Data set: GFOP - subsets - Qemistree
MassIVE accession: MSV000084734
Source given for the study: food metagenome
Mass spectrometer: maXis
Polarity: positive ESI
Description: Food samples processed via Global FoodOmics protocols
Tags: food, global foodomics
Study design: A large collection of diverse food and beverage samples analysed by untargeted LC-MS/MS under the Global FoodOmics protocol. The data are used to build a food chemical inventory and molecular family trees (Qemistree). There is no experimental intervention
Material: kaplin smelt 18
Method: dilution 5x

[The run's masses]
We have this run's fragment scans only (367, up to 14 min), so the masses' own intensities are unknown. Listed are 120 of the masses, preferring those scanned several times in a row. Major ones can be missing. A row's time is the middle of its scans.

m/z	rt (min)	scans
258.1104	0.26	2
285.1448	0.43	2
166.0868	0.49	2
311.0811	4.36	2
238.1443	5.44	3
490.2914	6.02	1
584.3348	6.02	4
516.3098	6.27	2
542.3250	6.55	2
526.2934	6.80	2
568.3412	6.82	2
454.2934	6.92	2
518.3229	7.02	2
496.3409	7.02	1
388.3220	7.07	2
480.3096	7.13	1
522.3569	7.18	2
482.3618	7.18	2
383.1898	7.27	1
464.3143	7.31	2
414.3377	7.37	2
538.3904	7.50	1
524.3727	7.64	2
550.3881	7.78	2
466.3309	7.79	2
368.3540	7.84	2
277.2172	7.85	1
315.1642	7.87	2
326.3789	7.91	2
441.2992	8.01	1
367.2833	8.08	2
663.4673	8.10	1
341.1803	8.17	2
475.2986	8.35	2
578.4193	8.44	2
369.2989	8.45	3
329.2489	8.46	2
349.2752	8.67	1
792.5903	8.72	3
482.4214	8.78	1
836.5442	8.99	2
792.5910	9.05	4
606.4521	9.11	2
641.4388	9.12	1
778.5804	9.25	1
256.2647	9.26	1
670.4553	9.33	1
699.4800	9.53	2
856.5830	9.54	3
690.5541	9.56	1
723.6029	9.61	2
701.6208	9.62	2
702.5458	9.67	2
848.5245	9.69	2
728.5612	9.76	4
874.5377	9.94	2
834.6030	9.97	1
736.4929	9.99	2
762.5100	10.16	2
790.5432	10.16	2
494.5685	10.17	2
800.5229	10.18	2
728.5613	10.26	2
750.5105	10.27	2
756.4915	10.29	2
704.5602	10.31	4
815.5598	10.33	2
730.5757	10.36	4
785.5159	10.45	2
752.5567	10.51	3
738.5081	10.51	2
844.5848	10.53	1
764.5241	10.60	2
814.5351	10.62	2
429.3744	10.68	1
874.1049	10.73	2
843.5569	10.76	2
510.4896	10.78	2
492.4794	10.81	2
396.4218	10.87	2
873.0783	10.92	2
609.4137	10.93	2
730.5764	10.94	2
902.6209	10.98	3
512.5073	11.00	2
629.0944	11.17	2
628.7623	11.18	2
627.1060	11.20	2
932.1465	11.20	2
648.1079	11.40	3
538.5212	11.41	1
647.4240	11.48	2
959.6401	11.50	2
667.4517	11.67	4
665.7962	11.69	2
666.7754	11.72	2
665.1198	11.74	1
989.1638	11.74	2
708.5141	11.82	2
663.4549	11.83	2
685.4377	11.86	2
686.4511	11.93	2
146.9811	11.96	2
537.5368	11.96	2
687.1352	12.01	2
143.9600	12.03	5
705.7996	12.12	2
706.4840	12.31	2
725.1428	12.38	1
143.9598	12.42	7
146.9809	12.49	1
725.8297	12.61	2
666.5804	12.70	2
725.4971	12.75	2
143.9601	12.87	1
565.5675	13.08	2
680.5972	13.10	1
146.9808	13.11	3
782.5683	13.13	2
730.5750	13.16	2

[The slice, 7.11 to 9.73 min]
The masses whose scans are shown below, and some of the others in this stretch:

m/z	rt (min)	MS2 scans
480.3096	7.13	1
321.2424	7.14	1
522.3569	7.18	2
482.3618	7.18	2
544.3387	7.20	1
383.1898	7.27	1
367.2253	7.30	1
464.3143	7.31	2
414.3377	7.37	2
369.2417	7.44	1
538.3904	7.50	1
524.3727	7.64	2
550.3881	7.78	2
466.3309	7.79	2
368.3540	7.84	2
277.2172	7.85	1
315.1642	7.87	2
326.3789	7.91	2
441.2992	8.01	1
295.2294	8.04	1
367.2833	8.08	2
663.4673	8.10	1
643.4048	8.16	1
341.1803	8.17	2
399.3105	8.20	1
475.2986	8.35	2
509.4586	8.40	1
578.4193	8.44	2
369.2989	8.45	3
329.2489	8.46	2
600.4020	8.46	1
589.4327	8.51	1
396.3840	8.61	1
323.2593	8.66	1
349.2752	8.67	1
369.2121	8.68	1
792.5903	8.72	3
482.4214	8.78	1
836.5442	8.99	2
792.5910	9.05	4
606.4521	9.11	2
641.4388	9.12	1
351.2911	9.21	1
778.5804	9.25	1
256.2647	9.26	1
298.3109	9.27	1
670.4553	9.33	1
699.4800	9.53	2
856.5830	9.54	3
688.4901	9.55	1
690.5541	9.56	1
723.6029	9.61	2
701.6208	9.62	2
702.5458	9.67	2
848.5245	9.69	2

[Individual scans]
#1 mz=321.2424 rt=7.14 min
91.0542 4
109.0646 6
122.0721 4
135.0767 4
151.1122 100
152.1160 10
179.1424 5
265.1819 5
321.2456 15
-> C20H33O3+; most likely C20H32O3 as [M+H]+. No structure assigned.
Candidates for C20H32O3 [M+H]+, with the chance of each:
0.58 11-(3,4-dimethyl-5-propylfuran-2-yl)undec-10-enoic acid, CCCc1oc(C=CCCCCCCCCC(=O)O)c(C)c1C
0.42 something else
Annotated peaks:
321.2456 = C20H33O3+ precursor
265.1819 = C16H25O3+ loss of C4H8
151.1122 = C10H15O+
109.0646 = C7H9O+

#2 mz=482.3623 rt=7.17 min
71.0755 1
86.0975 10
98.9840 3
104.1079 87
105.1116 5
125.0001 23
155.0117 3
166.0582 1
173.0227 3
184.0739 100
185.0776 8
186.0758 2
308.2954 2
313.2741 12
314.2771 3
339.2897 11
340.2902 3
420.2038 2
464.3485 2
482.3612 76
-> Likely the lipid LPC O-16:0 (C24H52NO6P, [M+H]+).
Annotated peaks:
482.3612 = C24H53NO6P+ precursor
339.2897 = C21H39O3+
313.2741 = C19H37O3+
125.0001 = C2H6O4P+
104.1079 = C5H14NO+
86.0975 = C5H12N+

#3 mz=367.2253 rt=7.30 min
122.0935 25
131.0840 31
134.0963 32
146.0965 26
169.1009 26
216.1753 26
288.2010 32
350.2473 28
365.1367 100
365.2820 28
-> Best ion formula, uncertain: C22H32NaO3+. A better scan would help confirm this. Some main peaks are unassigned, so the spectrum may be mixed.

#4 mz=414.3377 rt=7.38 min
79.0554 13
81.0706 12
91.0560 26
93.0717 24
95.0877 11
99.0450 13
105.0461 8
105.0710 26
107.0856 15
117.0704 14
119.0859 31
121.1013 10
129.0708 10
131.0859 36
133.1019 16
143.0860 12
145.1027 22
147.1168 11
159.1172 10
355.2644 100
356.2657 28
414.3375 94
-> Likely the lipid FA 22:6 ester of choline (C27H44NO2, [M]+).
Annotated peaks:
414.3375 = C27H44NO2+ precursor
355.2644 = C24H35O2+ loss of C3H9N
159.1172 = C12H15+
147.1168 = C11H15+
145.1027 = C11H13+
143.0860 = C11H11+
133.1019 = C10H13+
131.0859 = C10H11+
129.0708 = C10H9+
121.1013 = C9H13+
119.0859 = C9H11+
117.0704 = C9H9+
107.0856 = C8H11+
105.0710 = C8H9+
99.0450 = C5H7O2+
81.0706 = C6H9+
79.0554 = C6H7+

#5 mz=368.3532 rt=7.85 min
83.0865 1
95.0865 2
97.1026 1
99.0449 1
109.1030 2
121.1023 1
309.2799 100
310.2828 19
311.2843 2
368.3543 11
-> A weak lead: FA 18:1 ester of choline, C23H46NO2, [M]+.
Annotated peaks:
368.3543 = C23H46NO2+ precursor
309.2799 = C20H37O2+ loss of C3H9N

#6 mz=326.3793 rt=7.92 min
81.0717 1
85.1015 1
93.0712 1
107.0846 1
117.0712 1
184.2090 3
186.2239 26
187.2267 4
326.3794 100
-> Ion formula C22H48N+; adduct and structure open. A better scan would help confirm this.

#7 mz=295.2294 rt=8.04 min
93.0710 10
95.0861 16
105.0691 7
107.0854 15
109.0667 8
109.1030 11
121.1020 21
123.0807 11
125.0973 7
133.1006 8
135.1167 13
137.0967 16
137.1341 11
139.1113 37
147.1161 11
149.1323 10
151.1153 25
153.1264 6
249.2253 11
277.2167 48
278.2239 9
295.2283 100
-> Best ion formula, uncertain: C18H31O3+. Another ion of the same compound would help confirm this.
Annotated peaks:
295.2283 = C18H31O3+ precursor
277.2167 = C18H29O2+ loss of H2O
137.1341 = C10H17+
137.0967 = C9H13O+
135.1167 = C10H15+
125.0973 = C8H13O+
123.0807 = C8H11O+
121.1020 = C9H13+
107.0854 = C8H11+
95.0861 = C7H11+
93.0710 = C7H9+

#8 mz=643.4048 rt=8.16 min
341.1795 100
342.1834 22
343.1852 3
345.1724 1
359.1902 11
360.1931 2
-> No annotation.

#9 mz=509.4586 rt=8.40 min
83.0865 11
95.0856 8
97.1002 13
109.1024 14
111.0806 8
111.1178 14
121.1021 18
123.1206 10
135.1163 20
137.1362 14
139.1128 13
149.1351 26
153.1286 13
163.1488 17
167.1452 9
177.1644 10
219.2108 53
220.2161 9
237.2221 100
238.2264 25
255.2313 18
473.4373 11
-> Mass differences fit 2 H2O to 473.4373. Fragments with one fitting formula: 163.1488 C12H19+, 153.1286 C10H17O+, 139.1128 C9H15O+, 121.1021 C9H13+, 111.1178 C8H15+, 109.1024 C8H13+, 95.0856 C7H11+, 83.0865 C6H11+.

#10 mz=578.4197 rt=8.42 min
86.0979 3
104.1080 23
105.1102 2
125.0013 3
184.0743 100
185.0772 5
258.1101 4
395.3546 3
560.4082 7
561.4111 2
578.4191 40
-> LPC 22:1, C30H60NO7P, [M+H]+; lysophosphatidylcholine by its class-specific fragments. The chain is known only by its carbons and double bonds.
Annotated peaks:
578.4191 = C30H61NO7P+ precursor
560.4082 = C30H59NO6P+ loss of H2O
104.1080 = C5H14NO+

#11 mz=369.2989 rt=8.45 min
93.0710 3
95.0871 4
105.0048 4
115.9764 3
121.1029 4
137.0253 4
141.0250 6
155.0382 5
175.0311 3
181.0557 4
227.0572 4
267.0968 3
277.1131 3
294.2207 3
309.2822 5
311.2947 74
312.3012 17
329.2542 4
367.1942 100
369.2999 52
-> Ion formula C20H42NaO4+; adduct and structure open. Another ion of the same compound would help confirm this.

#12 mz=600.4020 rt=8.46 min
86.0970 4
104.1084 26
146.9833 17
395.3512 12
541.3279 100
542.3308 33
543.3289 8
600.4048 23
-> Appears at about the same time as scan 10, and the two masses fit one molecule, C30H60NO7P, as [M+H]+ there and [M+Na]+ here. The ion is then C30H60NNaO7P+.
Annotated peaks:
600.4048 = C30H60NNaO7P+ precursor
541.3279 = C27H51NaO7P+ loss of C3H9N
395.3512 = C23H48NaO3+
146.9833 = C2H5NaO4P+
104.1084 = C5H14NO+

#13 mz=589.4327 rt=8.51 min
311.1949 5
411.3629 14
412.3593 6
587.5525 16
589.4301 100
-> Best ion formula, uncertain: C30H62NaO9+. Another ion of the same compound would help confirm this.

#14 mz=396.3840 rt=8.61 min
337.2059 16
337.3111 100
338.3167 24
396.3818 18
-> Best ion formula, uncertain: C25H50NO2+.
Annotated peaks:
396.3818 = C25H50NO2+ precursor
337.3111 = C22H41O2+ loss of C3H9N

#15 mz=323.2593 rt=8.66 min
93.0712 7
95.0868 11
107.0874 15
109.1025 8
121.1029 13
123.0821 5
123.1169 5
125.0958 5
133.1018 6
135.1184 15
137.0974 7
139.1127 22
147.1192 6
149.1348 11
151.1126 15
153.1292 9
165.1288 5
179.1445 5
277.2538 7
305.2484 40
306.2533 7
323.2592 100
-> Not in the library, but it fragments like 6-Oxocativic acid (CC1=CC(=O)C2C(C)(C)CCCC2(C)C1CCC(C)CC(=O)O) offset by +2.0157 = +H2. 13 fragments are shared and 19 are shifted. So [M+H]+ of C20H34O3. The scaffold is a hypothesis.
Annotated peaks:
323.2592 = C20H35O3+ precursor
305.2484 = C20H33O2+ loss of H2O
277.2538 = C19H33O+ loss of CH2O2
179.1445 = C12H19O+
165.1288 = C11H17O+
153.1292 = C10H17O+
151.1126 = C10H15O+
139.1127 = C9H15O+
137.0974 = C9H13O+
135.1184 = C10H15+
133.1018 = C10H13+
123.1169 = C9H15+
123.0821 = C8H11O+
121.1029 = C9H13+
109.1025 = C8H13+
95.0868 = C7H11+
93.0712 = C7H9+

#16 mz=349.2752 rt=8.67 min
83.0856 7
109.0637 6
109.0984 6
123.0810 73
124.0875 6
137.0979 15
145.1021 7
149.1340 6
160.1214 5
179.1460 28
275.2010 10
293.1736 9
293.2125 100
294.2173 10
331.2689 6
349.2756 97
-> C22H37O3+; most likely C22H36O3 as [M+H]+. No structure assigned.
Annotated peaks:
349.2756 = C22H37O3+ precursor
293.2125 = C18H29O3+ loss of C4H8
275.2010 = C18H27O2+ loss of C4H10O
149.1340 = C11H17+
145.1021 = C11H13+
137.0979 = C9H13O+
123.0810 = C8H11O+
83.0856 = C6H11+

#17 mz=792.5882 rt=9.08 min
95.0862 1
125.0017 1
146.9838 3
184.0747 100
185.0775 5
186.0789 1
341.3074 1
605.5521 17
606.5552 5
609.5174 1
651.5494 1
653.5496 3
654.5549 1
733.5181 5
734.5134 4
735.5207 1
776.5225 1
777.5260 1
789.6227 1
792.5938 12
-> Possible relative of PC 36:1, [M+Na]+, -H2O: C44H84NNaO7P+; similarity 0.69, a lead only.

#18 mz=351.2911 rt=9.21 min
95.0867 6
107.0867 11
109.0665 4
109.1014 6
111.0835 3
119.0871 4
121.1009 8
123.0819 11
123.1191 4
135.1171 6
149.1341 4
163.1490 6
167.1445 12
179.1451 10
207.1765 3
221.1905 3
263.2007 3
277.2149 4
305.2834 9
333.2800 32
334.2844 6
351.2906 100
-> Tentatively 3,4-Dimethyl-5-pentyl-2-furanundecanoic acid, CCCCCc1oc(CCCCCCCCCCC(=O)O)c(C)c1C or a related isomer (C22H38O3, [M+H]+).
Candidates for C22H38O3 [M+H]+, with the chance of each:
0.41 3,4-Dimethyl-5-pentyl-2-furanundecanoic acid, CCCCCc1oc(CCCCCCCCCCC(=O)O)c(C)c1C
0.04 11-(5-hexyl-4-methylfuran-2-yl)undecanoic acid, CCCCCCc1oc(CCCCCCCCCCC(=O)O)cc1C
0.55 something else
Annotated peaks:
351.2906 = C22H39O3+ precursor
333.2800 = C22H37O2+ loss of H2O
221.1905 = C15H25O+
207.1765 = C14H23O+
179.1451 = C12H19O+
167.1445 = C11H19O+
163.1490 = C12H19+
149.1341 = C11H17+
135.1171 = C10H15+
123.0819 = C8H11O+
119.0871 = C9H11+
109.1014 = C8H13+
109.0665 = C7H9O+
107.0867 = C8H11+
95.0867 = C7H11+

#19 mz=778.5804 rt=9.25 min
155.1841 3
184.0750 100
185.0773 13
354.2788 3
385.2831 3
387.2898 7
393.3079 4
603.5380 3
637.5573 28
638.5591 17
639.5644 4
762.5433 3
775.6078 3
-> Ion formula C45H81NO7P+; adduct and structure open.
Annotated peaks:
387.2898 = C25H39O3+

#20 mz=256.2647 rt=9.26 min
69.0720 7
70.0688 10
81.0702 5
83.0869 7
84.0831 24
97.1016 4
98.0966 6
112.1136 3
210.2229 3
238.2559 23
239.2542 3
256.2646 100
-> Ion formula C16H34NO+; adduct and structure open. A better scan would help confirm this.

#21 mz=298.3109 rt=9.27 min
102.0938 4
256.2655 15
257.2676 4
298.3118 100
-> C19H40NO+; most likely C19H39NO as [M+H]+. No structure assigned. A better scan would help confirm this.
Candidates for C19H39NO [M+H]+, with the chance of each:
0.36 Hexadecanoic acid propylamide, CCCCCCCCCCCCCCCC(=O)NCCC
0.05 Palmitoylisopropylamide, CCCCCCCCCCCCCCCC(=O)NC(C)C
0.59 something else
Annotated peaks:
298.3118 = C19H40NO+ precursor
256.2655 = C16H34NO+ loss of C3H6

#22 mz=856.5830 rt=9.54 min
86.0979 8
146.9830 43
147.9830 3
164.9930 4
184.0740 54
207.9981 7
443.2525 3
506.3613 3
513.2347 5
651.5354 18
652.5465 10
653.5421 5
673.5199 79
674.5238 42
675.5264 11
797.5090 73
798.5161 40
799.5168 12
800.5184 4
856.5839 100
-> A weak lead: PC 40:6, C48H84NO8P, [M+Na]+.
Annotated peaks:
856.5839 = C48H84NNaO8P+ precursor
164.9930 = C2H7NaO5P+
146.9830 = C2H5NaO4P+
86.0979 = C5H12N+

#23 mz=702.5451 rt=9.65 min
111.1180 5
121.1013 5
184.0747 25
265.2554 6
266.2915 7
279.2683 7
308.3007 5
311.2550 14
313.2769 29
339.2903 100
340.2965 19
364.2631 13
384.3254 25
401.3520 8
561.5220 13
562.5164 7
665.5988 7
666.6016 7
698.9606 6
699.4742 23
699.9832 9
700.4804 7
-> Ion formula C39H77NO7P+; adduct and structure open. Class: Glycerophospholipids.
Annotated peaks:
364.2631 = C18H39NO4P+
339.2903 = C21H39O3+
313.2769 = C19H37O3+
265.2554 = C18H33O+
121.1013 = C9H13+
111.1180 = C8H15+

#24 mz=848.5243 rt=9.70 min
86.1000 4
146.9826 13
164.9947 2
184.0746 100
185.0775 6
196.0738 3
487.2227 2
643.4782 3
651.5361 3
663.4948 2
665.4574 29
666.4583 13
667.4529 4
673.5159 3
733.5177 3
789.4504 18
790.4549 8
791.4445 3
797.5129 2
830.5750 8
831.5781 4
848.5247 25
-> Ion formula C48H76NNaO8P+; adduct and structure open. Class: Glycerophospholipids.
Annotated peaks:
848.5247 = C48H76NNaO8P+ precursor
789.4504 = C45H67NaO8P+ loss of C3H9N
146.9826 = C2H5NaO4P+

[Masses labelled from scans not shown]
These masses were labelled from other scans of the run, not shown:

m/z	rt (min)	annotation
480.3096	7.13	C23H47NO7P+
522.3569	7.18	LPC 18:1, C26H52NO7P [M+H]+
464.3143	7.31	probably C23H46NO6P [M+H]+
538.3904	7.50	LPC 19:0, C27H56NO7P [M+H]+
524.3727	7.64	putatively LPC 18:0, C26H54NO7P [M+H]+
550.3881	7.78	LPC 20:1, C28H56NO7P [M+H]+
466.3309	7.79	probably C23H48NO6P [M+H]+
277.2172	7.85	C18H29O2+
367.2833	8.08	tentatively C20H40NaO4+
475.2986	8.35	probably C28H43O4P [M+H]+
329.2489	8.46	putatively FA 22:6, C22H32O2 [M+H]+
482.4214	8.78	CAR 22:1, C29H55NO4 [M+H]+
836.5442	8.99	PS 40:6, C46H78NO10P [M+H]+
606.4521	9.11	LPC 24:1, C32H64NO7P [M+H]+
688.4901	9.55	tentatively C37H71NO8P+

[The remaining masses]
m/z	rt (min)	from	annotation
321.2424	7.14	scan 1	probably C20H32O3 [M+H]+
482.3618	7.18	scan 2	likely LPC O-16:0, C24H52NO6P [M+H]+
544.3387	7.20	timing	probably [M+Na]+ of the molecule that gives 522.3569 (LPC 18:1)
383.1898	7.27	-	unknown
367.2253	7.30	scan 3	tentatively C22H32NaO3+ (the spectrum may be mixed)
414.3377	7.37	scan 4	likely FA 22:6 ester of choline, C27H44NO2 [M]+
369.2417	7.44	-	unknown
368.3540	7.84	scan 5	tentatively FA 18:1 ester of choline, C23H46NO2 [M]+
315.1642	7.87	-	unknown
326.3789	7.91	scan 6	probably C22H48N+
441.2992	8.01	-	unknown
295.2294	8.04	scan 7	tentatively C18H31O3+
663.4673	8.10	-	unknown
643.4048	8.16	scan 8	unknown
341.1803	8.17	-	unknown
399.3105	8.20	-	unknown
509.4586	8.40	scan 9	unknown
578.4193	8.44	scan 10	LPC 22:1, C30H60NO7P [M+H]+
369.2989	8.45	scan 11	probably C20H42NaO4+
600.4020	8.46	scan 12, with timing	probably [M+Na]+ of the molecule that gives 578.4193 (LPC 22:1)
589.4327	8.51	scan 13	tentatively C30H62NaO9+
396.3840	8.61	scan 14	tentatively C25H50NO2+
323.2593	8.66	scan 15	probably C20H34O3 [M+H]+
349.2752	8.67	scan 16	probably C22H36O3 [M+H]+
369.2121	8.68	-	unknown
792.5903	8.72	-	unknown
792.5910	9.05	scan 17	unknown
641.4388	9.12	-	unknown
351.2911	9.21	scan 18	tentatively 3,4-Dimethyl-5-pentyl-2-furanundecanoic acid or an isomer, C22H38O3 [M+H]+
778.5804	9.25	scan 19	C45H81NO7P+
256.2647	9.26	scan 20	probably C16H34NO+
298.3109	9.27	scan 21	probably C19H39NO [M+H]+
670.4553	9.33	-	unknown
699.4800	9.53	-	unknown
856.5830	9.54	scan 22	tentatively PC 40:6, C48H84NO8P [M+Na]+
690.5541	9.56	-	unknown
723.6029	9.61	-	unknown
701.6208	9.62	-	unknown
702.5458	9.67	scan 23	C39H77NO7P+
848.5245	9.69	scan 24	C48H76NNaO8P+

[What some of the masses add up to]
- At 7.18 min, 2 masses probably come from one molecule, LPC 18:1 (C26H52NO7P): 522.3569 [M+H]+ and 544.3387 [M+Na]+.
- At 8.44 min, 2 masses probably come from one molecule, LPC 22:1 (C30H60NO7P): 578.4193 [M+H]+ and 600.4020 [M+Na]+.